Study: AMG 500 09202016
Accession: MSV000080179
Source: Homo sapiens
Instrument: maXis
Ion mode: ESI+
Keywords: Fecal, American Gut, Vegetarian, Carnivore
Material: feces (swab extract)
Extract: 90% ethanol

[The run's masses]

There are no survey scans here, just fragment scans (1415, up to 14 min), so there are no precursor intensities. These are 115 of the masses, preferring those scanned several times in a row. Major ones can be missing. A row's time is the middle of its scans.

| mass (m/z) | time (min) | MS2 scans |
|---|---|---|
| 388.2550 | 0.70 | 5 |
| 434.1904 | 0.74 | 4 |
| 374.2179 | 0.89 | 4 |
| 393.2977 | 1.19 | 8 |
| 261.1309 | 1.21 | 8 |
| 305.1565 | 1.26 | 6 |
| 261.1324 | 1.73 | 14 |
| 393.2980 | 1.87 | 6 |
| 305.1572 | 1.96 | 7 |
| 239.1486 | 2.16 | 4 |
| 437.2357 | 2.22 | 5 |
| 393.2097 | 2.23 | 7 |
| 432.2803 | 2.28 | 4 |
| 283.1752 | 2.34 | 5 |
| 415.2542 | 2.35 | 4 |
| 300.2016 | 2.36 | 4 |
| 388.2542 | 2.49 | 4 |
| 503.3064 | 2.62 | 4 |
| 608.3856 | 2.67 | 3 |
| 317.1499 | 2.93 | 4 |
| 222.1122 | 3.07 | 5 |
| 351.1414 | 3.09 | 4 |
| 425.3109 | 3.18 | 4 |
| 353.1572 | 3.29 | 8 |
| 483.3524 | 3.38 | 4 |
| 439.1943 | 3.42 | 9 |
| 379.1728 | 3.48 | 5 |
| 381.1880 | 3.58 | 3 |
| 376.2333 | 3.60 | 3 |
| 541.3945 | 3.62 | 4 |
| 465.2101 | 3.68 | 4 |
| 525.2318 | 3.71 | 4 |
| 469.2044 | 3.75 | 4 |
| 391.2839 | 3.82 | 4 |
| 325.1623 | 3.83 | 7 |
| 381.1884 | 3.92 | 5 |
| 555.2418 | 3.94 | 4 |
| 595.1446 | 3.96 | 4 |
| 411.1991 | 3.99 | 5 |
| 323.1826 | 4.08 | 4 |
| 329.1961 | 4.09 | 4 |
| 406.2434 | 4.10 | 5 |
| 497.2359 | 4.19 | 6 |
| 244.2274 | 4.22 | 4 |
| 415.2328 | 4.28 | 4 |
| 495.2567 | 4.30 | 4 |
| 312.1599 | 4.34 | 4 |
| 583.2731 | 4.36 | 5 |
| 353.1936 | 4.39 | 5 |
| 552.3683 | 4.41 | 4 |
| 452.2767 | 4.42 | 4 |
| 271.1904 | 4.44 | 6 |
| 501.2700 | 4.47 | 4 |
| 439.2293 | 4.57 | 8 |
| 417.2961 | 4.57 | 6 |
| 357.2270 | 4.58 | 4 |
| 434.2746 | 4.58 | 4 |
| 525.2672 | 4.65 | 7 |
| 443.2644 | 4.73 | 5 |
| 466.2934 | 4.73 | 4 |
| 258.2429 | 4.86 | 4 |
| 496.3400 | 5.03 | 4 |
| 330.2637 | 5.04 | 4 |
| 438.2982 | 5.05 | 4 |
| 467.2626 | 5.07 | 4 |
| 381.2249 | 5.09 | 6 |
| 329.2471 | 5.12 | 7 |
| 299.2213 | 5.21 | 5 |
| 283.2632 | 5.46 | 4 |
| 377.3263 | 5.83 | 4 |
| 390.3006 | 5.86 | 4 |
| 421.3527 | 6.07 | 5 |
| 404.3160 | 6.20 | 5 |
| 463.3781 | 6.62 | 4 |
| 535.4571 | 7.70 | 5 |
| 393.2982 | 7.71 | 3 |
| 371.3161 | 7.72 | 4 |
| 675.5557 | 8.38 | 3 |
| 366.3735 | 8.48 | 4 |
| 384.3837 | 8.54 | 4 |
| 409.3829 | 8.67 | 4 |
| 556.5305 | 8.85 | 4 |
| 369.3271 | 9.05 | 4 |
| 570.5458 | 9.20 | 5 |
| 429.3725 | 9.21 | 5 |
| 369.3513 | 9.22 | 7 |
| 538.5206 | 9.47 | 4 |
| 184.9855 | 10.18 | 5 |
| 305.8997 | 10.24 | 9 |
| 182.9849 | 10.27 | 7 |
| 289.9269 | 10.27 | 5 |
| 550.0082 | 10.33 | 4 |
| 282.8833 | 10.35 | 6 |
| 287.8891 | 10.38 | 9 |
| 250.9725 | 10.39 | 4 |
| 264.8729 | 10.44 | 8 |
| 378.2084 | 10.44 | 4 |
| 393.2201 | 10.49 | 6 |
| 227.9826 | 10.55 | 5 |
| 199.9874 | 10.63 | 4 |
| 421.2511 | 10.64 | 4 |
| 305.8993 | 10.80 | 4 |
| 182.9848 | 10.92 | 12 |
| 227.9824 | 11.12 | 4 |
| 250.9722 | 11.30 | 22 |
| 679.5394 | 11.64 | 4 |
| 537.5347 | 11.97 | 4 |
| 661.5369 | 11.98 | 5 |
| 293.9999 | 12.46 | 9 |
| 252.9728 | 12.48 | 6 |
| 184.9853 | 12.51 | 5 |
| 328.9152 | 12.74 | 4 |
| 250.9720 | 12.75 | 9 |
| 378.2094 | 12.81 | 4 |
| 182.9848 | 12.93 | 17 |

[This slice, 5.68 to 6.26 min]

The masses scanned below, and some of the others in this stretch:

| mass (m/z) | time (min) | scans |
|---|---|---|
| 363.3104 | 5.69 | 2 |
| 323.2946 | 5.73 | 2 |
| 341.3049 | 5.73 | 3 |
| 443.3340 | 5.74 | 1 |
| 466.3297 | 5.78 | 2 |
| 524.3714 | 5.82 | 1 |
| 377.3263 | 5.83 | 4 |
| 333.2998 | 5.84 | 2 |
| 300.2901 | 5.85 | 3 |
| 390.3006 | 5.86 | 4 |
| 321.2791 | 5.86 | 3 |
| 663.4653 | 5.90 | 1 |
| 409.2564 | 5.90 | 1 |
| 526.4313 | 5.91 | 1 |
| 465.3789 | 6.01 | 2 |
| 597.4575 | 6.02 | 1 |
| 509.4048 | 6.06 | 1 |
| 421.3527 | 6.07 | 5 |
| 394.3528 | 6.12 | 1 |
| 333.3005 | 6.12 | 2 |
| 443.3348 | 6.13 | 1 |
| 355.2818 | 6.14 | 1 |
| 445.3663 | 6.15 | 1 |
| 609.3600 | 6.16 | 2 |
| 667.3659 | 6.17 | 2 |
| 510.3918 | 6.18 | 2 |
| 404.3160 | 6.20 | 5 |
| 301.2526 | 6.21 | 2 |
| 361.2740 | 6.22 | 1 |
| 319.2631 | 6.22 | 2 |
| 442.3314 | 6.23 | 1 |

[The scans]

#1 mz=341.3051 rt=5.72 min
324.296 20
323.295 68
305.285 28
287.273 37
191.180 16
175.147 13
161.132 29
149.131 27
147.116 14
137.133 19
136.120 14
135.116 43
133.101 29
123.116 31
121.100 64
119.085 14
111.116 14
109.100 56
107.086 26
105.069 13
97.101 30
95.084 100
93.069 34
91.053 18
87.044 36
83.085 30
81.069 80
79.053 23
C21H41O3+; most likely C21H40O3 as [M+H]+. No structure assigned. (p = 0.98).
Possible structures for C21H40O3 [M+H]+ (probability): henicosa-12,15-diene-1,2,4-triol, CCCCCC=CCC=CCCCCCCCC(O)CC(O)CO (27%) | henicosa-12,15-diene-1,2,3-triol, CCCCCC=CCC=CCCCCCCCCC(O)C(O)CO (5%) | not listed (68%)
Peak formulas, by exact mass: 79.053 C6H7+ | 81.069 C6H9+ | 83.085 C6H11+ | 87.044 C4H7O2+ | 91.053 C7H7+ | 93.069 C7H9+ | 95.084 C7H11+ | 97.101 C7H13+ | 105.069 C8H9+ | 107.086 C8H11+ | 109.100 C8H13+ | 111.116 C8H15+ | 119.085 C9H11+ | 121.100 C9H13+ | 123.116 C9H15+ | 133.101 C10H13+ | 135.116 C10H15+ | 137.133 C10H17+ | 147.116 C11H15+ | 149.131 C11H17+ | 161.132 C12H17+ | 175.147 C13H19+

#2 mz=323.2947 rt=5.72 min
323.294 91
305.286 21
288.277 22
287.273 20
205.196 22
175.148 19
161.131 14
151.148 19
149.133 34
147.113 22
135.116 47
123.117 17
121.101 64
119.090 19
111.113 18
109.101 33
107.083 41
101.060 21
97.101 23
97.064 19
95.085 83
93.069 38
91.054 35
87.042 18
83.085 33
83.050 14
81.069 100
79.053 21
Elutes with scan 1, and the two masses fit one molecule, C21H40O3, as [M+H]+ there and [M+H-H2O]+ here. That would make the ion C21H39O2+.
Peak formulas, by exact mass: 79.053 C6H7+ | 81.069 C6H9+ | 83.085 C6H11+ | 91.054 C7H7+ | 93.069 C7H9+ | 95.085 C7H11+ | 97.064 C6H9O+ | 97.101 C7H13+ | 101.060 C5H9O2+ | 109.101 C8H13+ | 121.101 C9H13+ | 135.116 C10H15+ | 151.148 C11H19+ | 161.131 C12H17+ | 175.148 C13H19+ | 287.273 C21H35+ loss of 2 H2O | 323.294 C21H39O2+ precursor

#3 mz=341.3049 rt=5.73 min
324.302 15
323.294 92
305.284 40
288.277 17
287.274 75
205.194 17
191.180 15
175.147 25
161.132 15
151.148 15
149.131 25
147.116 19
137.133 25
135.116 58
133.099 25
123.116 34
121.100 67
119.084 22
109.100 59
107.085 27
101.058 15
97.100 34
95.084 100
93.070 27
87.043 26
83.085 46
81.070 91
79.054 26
C21H41O3+; most likely C21H40O3 as [M+H]+. No structure assigned. (p = 0.98).
Possible structures for C21H40O3 [M+H]+ (probability): henicosa-12,15-diene-1,2,4-triol, CCCCCC=CCC=CCCCCCCCC(O)CC(O)CO (27%) | henicosa-12,15-diene-1,2,3-triol, CCCCCC=CCC=CCCCCCCCCC(O)C(O)CO (5%) | not listed (68%)
Peak formulas, by exact mass: 79.054 C6H7+ | 81.070 C6H9+ | 83.085 C6H11+ | 87.043 C4H7O2+ | 93.070 C7H9+ | 95.084 C7H11+ | 97.100 C7H13+ | 107.085 C8H11+ | 109.100 C8H13+ | 119.084 C9H11+ | 121.100 C9H13+ | 123.116 C9H15+ | 135.116 C10H15+ | 137.133 C10H17+ | 147.116 C11H15+ | 149.131 C11H17+ | 151.148 C11H19+ | 161.132 C12H17+ | 175.147 C13H19+ | 323.294 C21H39O2+ loss of H2O

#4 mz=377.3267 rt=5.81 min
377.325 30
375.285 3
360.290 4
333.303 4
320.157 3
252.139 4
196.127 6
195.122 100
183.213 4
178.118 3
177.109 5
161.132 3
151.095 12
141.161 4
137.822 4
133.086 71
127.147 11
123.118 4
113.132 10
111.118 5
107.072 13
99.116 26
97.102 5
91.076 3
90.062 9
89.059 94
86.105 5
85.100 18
C21H45O5+; most likely C21H44O5 as [M+H]+. No structure assigned. (p = 0.97). Class: Organooxygen compounds.
Possible structures for C21H44O5 [M+H]+ (probability): 2-[2-[2-(2-tridecoxyethoxy)ethoxy]ethoxy]ethanol, CCCCCCCCCCCCCOCCOCCOCCOCCO (43%) | 2-[2-[2-[2-(11-methyldodecoxy)ethoxy]ethoxy]ethoxy]ethanol, CC(C)CCCCCCCCCCOCCOCCOCCOCCO (5%) | not listed (52%)
Peak formulas, by exact mass: 99.116 C7H15+ | 113.132 C8H17+ | 127.147 C9H19+ | 195.122 C8H19O5+ | 377.325 C21H45O5+ precursor

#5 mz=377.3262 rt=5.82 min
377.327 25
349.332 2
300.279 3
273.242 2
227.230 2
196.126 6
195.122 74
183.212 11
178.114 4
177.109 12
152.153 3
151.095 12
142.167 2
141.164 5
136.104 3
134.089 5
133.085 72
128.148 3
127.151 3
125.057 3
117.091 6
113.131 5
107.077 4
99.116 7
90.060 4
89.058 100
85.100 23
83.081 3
C21H45O5+; most likely C21H44O5 as [M+H]+. No structure assigned. (p = 0.97). Class: Organooxygen compounds.
Possible structures for C21H44O5 [M+H]+ (probability): 2-[2-[2-(2-tridecoxyethoxy)ethoxy]ethoxy]ethanol, CCCCCCCCCCCCCOCCOCCOCCOCCO (43%) | 2-[2-[2-[2-(11-methyldodecoxy)ethoxy]ethoxy]ethoxy]ethanol, CC(C)CCCCCCCCCCOCCOCCOCCOCCO (5%) | not listed (52%)
Peak formulas, by exact mass: 85.100 C6H13+ | 99.116 C7H15+ | 113.131 C8H17+ | 151.095 C6H15O4+ | 195.122 C8H19O5+ | 377.327 C21H45O5+ precursor

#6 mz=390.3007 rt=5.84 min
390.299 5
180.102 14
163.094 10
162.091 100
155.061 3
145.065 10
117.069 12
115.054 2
C24H40NO3+; most likely C24H39NO3 as [M+H]+. No structure assigned. (p = 1.00). Class: Fatty Acyls.
Possible structures for C24H39NO3 [M+H]+ (probability): CCCCCCCCCCCCCC(=O)NCC(CC(=O)O)c1ccccc1 (in silico) (14%) | not listed (86%)
Peak formulas, by exact mass: 117.069 C9H9+ | 145.065 C10H9O+ | 162.091 C10H12NO+ | 180.102 C10H14NO2+ | 390.299 C24H40NO3+ precursor

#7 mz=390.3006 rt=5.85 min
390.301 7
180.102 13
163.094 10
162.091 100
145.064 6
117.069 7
C24H40NO3+; most likely C24H39NO3 as [M+H]+. No structure assigned. (p = 1.00). Class: Fatty Acyls.
Possible structures for C24H39NO3 [M+H]+ (probability): CCCCCCCCCCCCCC(=O)NCC(CC(=O)O)c1ccccc1 (in silico) (14%) | not listed (86%)
Peak formulas, by exact mass: 117.069 C9H9+ | 145.064 C10H9O+ | 162.091 C10H12NO+ | 180.102 C10H14NO2+ | 390.301 C24H40NO3+ precursor

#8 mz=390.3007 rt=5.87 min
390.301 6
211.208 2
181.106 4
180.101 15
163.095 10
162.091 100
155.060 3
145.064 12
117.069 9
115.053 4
C24H40NO3+; most likely C24H39NO3 as [M+H]+. No structure assigned. (p = 1.00). Class: Fatty Acyls.
Possible structures for C24H39NO3 [M+H]+ (probability): CCCCCCCCCCCCCC(=O)NCC(CC(=O)O)c1ccccc1 (in silico) (14%) | not listed (86%)
Peak formulas, by exact mass: 117.069 C9H9+ | 145.064 C10H9O+ | 162.091 C10H12NO+ | 180.101 C10H14NO2+ | 390.301 C24H40NO3+ precursor

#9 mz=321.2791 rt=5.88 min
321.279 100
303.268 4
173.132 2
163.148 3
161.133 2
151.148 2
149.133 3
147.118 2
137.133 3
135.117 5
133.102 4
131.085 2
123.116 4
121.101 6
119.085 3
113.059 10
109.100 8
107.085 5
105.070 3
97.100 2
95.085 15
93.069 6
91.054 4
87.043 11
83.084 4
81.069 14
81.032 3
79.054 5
Ion formula C21H37O2+; adduct and structure open. (p = 1.00).
Peak formulas, by exact mass: 79.054 C6H7+ | 81.032 C5H5O+ | 81.069 C6H9+ | 83.084 C6H11+ | 87.043 C4H7O2+ | 91.054 C7H7+ | 93.069 C7H9+ | 95.085 C7H11+ | 97.100 C7H13+ | 105.070 C8H9+ | 107.085 C8H11+ | 109.100 C8H13+ | 113.059 C6H9O2+ | 119.085 C9H11+ | 121.101 C9H13+ | 123.116 C9H15+ | 131.085 C10H11+ | 149.133 C11H17+ | 151.148 C11H19+ | 161.133 C12H17+ | 163.148 C12H19+ | 173.132 C13H17+ | 321.279 C21H37O2+ precursor

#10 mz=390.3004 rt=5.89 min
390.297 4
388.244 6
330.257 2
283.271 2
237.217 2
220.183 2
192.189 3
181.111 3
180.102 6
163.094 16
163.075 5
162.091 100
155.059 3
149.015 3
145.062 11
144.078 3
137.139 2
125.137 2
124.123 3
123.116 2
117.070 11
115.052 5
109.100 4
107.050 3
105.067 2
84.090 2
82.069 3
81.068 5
Tentative formulas, best first: C24H40NO3+ 0.42. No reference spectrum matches.

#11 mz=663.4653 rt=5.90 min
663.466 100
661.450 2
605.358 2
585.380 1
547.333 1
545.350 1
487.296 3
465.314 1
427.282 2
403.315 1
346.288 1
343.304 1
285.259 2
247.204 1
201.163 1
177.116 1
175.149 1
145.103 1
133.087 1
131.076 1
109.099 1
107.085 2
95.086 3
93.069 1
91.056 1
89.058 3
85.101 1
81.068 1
Ion formula C33H68NaO11+; adduct and structure open. This ion alone may not settle the call.

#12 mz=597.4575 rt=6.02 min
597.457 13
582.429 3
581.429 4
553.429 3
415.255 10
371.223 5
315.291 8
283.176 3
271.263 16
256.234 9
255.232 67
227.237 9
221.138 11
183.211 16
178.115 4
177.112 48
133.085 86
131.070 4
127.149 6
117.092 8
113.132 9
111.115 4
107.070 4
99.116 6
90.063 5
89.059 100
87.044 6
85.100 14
C31H65O10+; most likely C31H64O10 as [M+H]+. No structure assigned. (p = 0.90). Class: Organooxygen compounds.
Possible structures for C31H64O10 [M+H]+ (probability): CCCCCCCCCCCCCOCCOCCOCCOCCOCCOCCOCCOCCOCCO (19%) | CC(C)CCCCCCCCCCOCCOCCOCCOCCOCCOCCOCCOCCOCCO (5%) | CCCCCCCCCCC(C)COCCOCCOCCOCCOCCOCCOCCOCCOCCO (4%) | not listed (72%)
Peak formulas, by exact mass: 85.100 C6H13+ | 87.044 C4H7O2+ | 89.059 C4H9O2+ | 99.116 C7H15+ | 113.132 C8H17+ | 133.085 C6H13O3+ | 221.138 C10H21O5+ | 227.237 C15H31O+ | 271.263 C17H35O2+ | 597.457 C31H65O10+ precursor

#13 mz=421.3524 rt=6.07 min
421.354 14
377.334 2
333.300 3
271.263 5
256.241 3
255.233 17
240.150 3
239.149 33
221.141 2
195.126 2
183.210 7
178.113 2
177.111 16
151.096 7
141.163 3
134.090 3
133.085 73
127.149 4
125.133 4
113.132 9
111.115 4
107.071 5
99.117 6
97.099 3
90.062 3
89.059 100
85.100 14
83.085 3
C23H49O6+; most likely C23H48O6 as [M+H]+. No structure assigned. (p = 0.94). Class: Organooxygen compounds.
Possible structures for C23H48O6 [M+H]+ (probability): 2-[2-[2-[2-(2-tridecoxyethoxy)ethoxy]ethoxy]ethoxy]ethanol, CCCCCCCCCCCCCOCCOCCOCCOCCOCCO (46%) | CC(C)CC(C)CC(C)CC(C)COCCOCCOCCOCCOCCO (4%) | CC(C)CC(C)CCCC(C)CCOCCOCCOCCOCCOCCO (3%) | not listed (47%)
Peak formulas, by exact mass: 85.100 C6H13+ | 99.117 C7H15+ | 113.132 C8H17+ | 151.096 C6H15O4+ | 183.210 C13H27+ | 271.263 C17H35O2+ | 421.354 C23H49O6+ precursor

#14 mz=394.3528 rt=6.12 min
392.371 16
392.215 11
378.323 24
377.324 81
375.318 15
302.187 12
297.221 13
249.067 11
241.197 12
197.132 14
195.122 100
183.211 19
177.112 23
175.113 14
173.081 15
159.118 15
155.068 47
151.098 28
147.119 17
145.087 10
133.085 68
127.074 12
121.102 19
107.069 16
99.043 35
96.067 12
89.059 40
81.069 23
Best ion formula, uncertain: C21H48NO5+. (p = 0.75).
Possible structures for C21H44O5 [M+NH4]+ (probability): 2-[2-[2-(2-tridecoxyethoxy)ethoxy]ethoxy]ethanol, CCCCCCCCCCCCCOCCOCCOCCOCCO (38%) | 2-[2-[2-[2-(11-methyldodecoxy)ethoxy]ethoxy]ethoxy]ethanol, CC(C)CCCCCCCCCCOCCOCCOCCOCCO (10%) | 2-[2-[2-(2-tridecan-6-yloxyethoxy)ethoxy]ethoxy]ethanol, CCCCCCCC(CCCCC)OCCOCCOCCOCCO (4%) | 2-[2-[2-(2-tridecan-7-yloxyethoxy)ethoxy]ethoxy]ethanol, CCCCCCC(CCCCCC)OCCOCCOCCOCCO (4%) | 2-[2-[2-(2-tridecan-5-yloxyethoxy)ethoxy]ethoxy]ethanol, CCCCCCCCC(CCCC)OCCOCCOCCOCCO (3%) | not listed (41%)
Peak formulas, by exact mass: 81.069 C6H9+ | 99.043 C5H7O2+ | 107.069 C4H11O3+ | 127.074 C7H11O2+ | 195.122 C8H19O5+ | 377.324 C21H45O5+ loss of NH3

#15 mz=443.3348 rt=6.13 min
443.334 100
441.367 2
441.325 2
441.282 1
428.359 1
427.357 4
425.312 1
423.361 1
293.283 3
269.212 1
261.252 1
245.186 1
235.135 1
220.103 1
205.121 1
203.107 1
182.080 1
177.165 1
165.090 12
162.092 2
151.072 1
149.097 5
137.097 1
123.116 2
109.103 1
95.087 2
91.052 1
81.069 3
Appears at about the same time as scan 13, and the two masses fit one molecule, C23H48O6, as [M+H]+ there and [M+Na]+ here. That would make the ion C23H48NaO6+.

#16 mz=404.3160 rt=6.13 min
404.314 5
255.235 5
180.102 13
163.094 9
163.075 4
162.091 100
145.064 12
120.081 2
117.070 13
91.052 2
C25H42NO3+; most likely C25H41NO3 as [M+H]+. No structure assigned. (p = 0.98). Class: Fatty Acyls.
Possible structures for C25H41NO3 [M+H]+ (probability): CCCCCCCCCCCCCCC(=O)NCC(CC(=O)O)c1ccccc1 (in silico) (12%) | not listed (88%)
Peak formulas, by exact mass: 117.070 C9H9+ | 145.064 C10H9O+ | 162.091 C10H12NO+ | 404.314 C25H42NO3+ precursor

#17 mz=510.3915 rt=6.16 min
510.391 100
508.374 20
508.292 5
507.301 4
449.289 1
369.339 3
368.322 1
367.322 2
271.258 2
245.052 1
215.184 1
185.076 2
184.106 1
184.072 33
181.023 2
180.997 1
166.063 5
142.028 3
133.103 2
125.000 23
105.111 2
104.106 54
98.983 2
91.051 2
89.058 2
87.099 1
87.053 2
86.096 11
C26H57NO6P+; most likely C26H56NO6P as [M+H]+. No structure assigned. (p = 0.94). Class: Glycerophospholipids.
Peak formulas, by exact mass: 86.096 C5H12N+ | 104.106 C5H14NO+ | 125.000 C2H6O4P+ | 166.063 C5H13NO3P+ | 184.072 C5H15NO4P+ | 510.391 C26H57NO6P+ precursor

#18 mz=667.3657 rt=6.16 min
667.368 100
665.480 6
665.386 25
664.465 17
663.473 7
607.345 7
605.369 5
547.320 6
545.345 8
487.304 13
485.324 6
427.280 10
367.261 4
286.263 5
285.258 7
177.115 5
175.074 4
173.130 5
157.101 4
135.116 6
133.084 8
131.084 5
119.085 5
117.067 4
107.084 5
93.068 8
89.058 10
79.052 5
Small ions: 135.116 C10H15+, 119.085 C9H11+. No formula scored well. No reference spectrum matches.

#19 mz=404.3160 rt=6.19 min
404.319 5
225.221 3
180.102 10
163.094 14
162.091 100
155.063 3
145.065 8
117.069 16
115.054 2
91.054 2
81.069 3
C25H42NO3+; most likely C25H41NO3 as [M+H]+. No structure assigned. (p = 0.99). Class: Fatty Acyls.
Possible structures for C25H41NO3 [M+H]+ (probability): CCCCCCCCCCCCCCC(=O)NCC(CC(=O)O)c1ccccc1 (in silico) (12%) | not listed (88%)
Peak formulas, by exact mass: 117.069 C9H9+ | 145.065 C10H9O+ | 162.091 C10H12NO+ | 180.102 C10H14NO2+

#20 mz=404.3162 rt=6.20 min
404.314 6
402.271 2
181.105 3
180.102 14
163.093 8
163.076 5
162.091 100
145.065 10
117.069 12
C25H42NO3+; most likely C25H41NO3 as [M+H]+. No structure assigned. (p = 0.99). Class: Fatty Acyls.
Possible structures for C25H41NO3 [M+H]+ (probability): CCCCCCCCCCCCCCC(=O)NCC(CC(=O)O)c1ccccc1 (in silico) (12%) | not listed (88%)
Peak formulas, by exact mass: 117.069 C9H9+ | 145.065 C10H9O+ | 162.091 C10H12NO+ | 404.314 C25H42NO3+ precursor

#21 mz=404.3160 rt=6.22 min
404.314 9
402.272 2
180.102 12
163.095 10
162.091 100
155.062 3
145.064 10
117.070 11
C25H42NO3+; most likely C25H41NO3 as [M+H]+. No structure assigned. (p = 0.99). Class: Fatty Acyls.
Possible structures for C25H41NO3 [M+H]+ (probability): CCCCCCCCCCCCCCC(=O)NCC(CC(=O)O)c1ccccc1 (in silico) (12%) | not listed (88%)
Peak formulas, by exact mass: 117.070 C9H9+ | 145.064 C10H9O+ | 162.091 C10H12NO+ | 180.102 C10H14NO2+ | 404.314 C25H42NO3+ precursor

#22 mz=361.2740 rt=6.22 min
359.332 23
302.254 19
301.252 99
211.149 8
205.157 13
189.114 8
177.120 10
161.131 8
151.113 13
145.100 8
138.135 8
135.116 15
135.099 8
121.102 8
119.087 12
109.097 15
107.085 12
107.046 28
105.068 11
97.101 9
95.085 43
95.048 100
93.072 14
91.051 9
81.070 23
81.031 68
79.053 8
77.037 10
Ion formula C23H37O3+; adduct and structure open. This ion alone may not settle the call. (p = 0.95).
Peak formulas, by exact mass: 77.037 C6H5+ | 79.053 C6H7+ | 81.070 C6H9+ | 95.048 C6H7O+ | 95.085 C7H11+ | 97.101 C7H13+ | 107.085 C8H11+ | 135.116 C10H15+ | 145.100 C11H13+ | 161.131 C12H17+ | 205.157 C14H21O+ | 301.252 C21H33O+ loss of C2H4O2

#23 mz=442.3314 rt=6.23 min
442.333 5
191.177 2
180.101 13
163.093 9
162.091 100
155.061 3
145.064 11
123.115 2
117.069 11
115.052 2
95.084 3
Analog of FA 18:2 amide of gamma-aminobutyric acid; mass difference +76.0313, +C6H4. So [M+H]+ of C28H43NO3. Treat the relationship as a lead only.
Peak formulas, by exact mass: 95.084 C7H11+ | 162.091 C10H12NO+ | 180.101 C10H14NO2+ | 442.333 C28H44NO3+ precursor

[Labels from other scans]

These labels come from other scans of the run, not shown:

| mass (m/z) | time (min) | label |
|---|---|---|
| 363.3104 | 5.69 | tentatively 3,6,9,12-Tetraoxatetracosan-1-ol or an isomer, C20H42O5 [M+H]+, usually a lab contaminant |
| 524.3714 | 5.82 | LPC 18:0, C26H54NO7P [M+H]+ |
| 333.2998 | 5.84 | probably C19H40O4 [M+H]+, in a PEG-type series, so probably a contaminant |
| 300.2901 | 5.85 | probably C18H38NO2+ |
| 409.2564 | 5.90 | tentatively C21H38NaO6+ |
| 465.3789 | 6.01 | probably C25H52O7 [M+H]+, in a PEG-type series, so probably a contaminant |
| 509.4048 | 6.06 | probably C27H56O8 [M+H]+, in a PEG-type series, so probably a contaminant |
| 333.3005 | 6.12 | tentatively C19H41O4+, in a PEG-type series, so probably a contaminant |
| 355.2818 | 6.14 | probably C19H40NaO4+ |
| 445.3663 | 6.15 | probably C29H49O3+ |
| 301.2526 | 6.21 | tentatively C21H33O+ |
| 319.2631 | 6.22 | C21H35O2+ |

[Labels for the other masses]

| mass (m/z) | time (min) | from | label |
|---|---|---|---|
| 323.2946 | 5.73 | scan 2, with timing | probably [M+H-H2O]+ of the molecule that gives 341.3049 (C21H40O3) |
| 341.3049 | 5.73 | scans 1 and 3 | probably C21H40O3 [M+H]+ |
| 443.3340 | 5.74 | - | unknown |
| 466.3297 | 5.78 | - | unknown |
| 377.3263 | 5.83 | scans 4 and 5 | probably C21H44O5 [M+H]+, in a PEG-type series, so probably a contaminant |
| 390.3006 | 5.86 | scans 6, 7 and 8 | probably C24H39NO3 [M+H]+ |
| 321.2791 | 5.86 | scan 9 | C21H37O2+ |
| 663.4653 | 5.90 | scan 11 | probably C33H68NaO11+ |
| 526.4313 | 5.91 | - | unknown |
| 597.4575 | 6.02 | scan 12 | probably C31H64O10 [M+H]+ |
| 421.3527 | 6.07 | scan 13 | probably C23H48O6 [M+H]+, in a PEG-type series, so probably a contaminant |
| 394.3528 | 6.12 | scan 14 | tentatively C21H48NO5+ |
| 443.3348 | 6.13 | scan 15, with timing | probably [M+Na]+ of the molecule that gives 421.3527 (C23H48O6), in a PEG-type series, so probably a contaminant |
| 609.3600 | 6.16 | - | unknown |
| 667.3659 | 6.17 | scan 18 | unknown |
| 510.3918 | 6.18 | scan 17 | probably C26H56NO6P [M+H]+ |
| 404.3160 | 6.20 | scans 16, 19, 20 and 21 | probably C25H41NO3 [M+H]+ |
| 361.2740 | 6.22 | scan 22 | probably C23H37O3+ |
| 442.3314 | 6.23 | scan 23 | probably C28H43NO3 [M+H]+ |

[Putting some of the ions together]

- At 5.73 min, 2 masses probably come from one molecule, C21H40O3: 341.3049 [M+H]+ and 323.2946 [M+H-H2O]+.
- At 6.07 min, 2 masses probably come from one molecule, C23H48O6, in a PEG-type series, so probably a contaminant: 421.3527 [M+H]+ and 443.3348 [M+Na]+.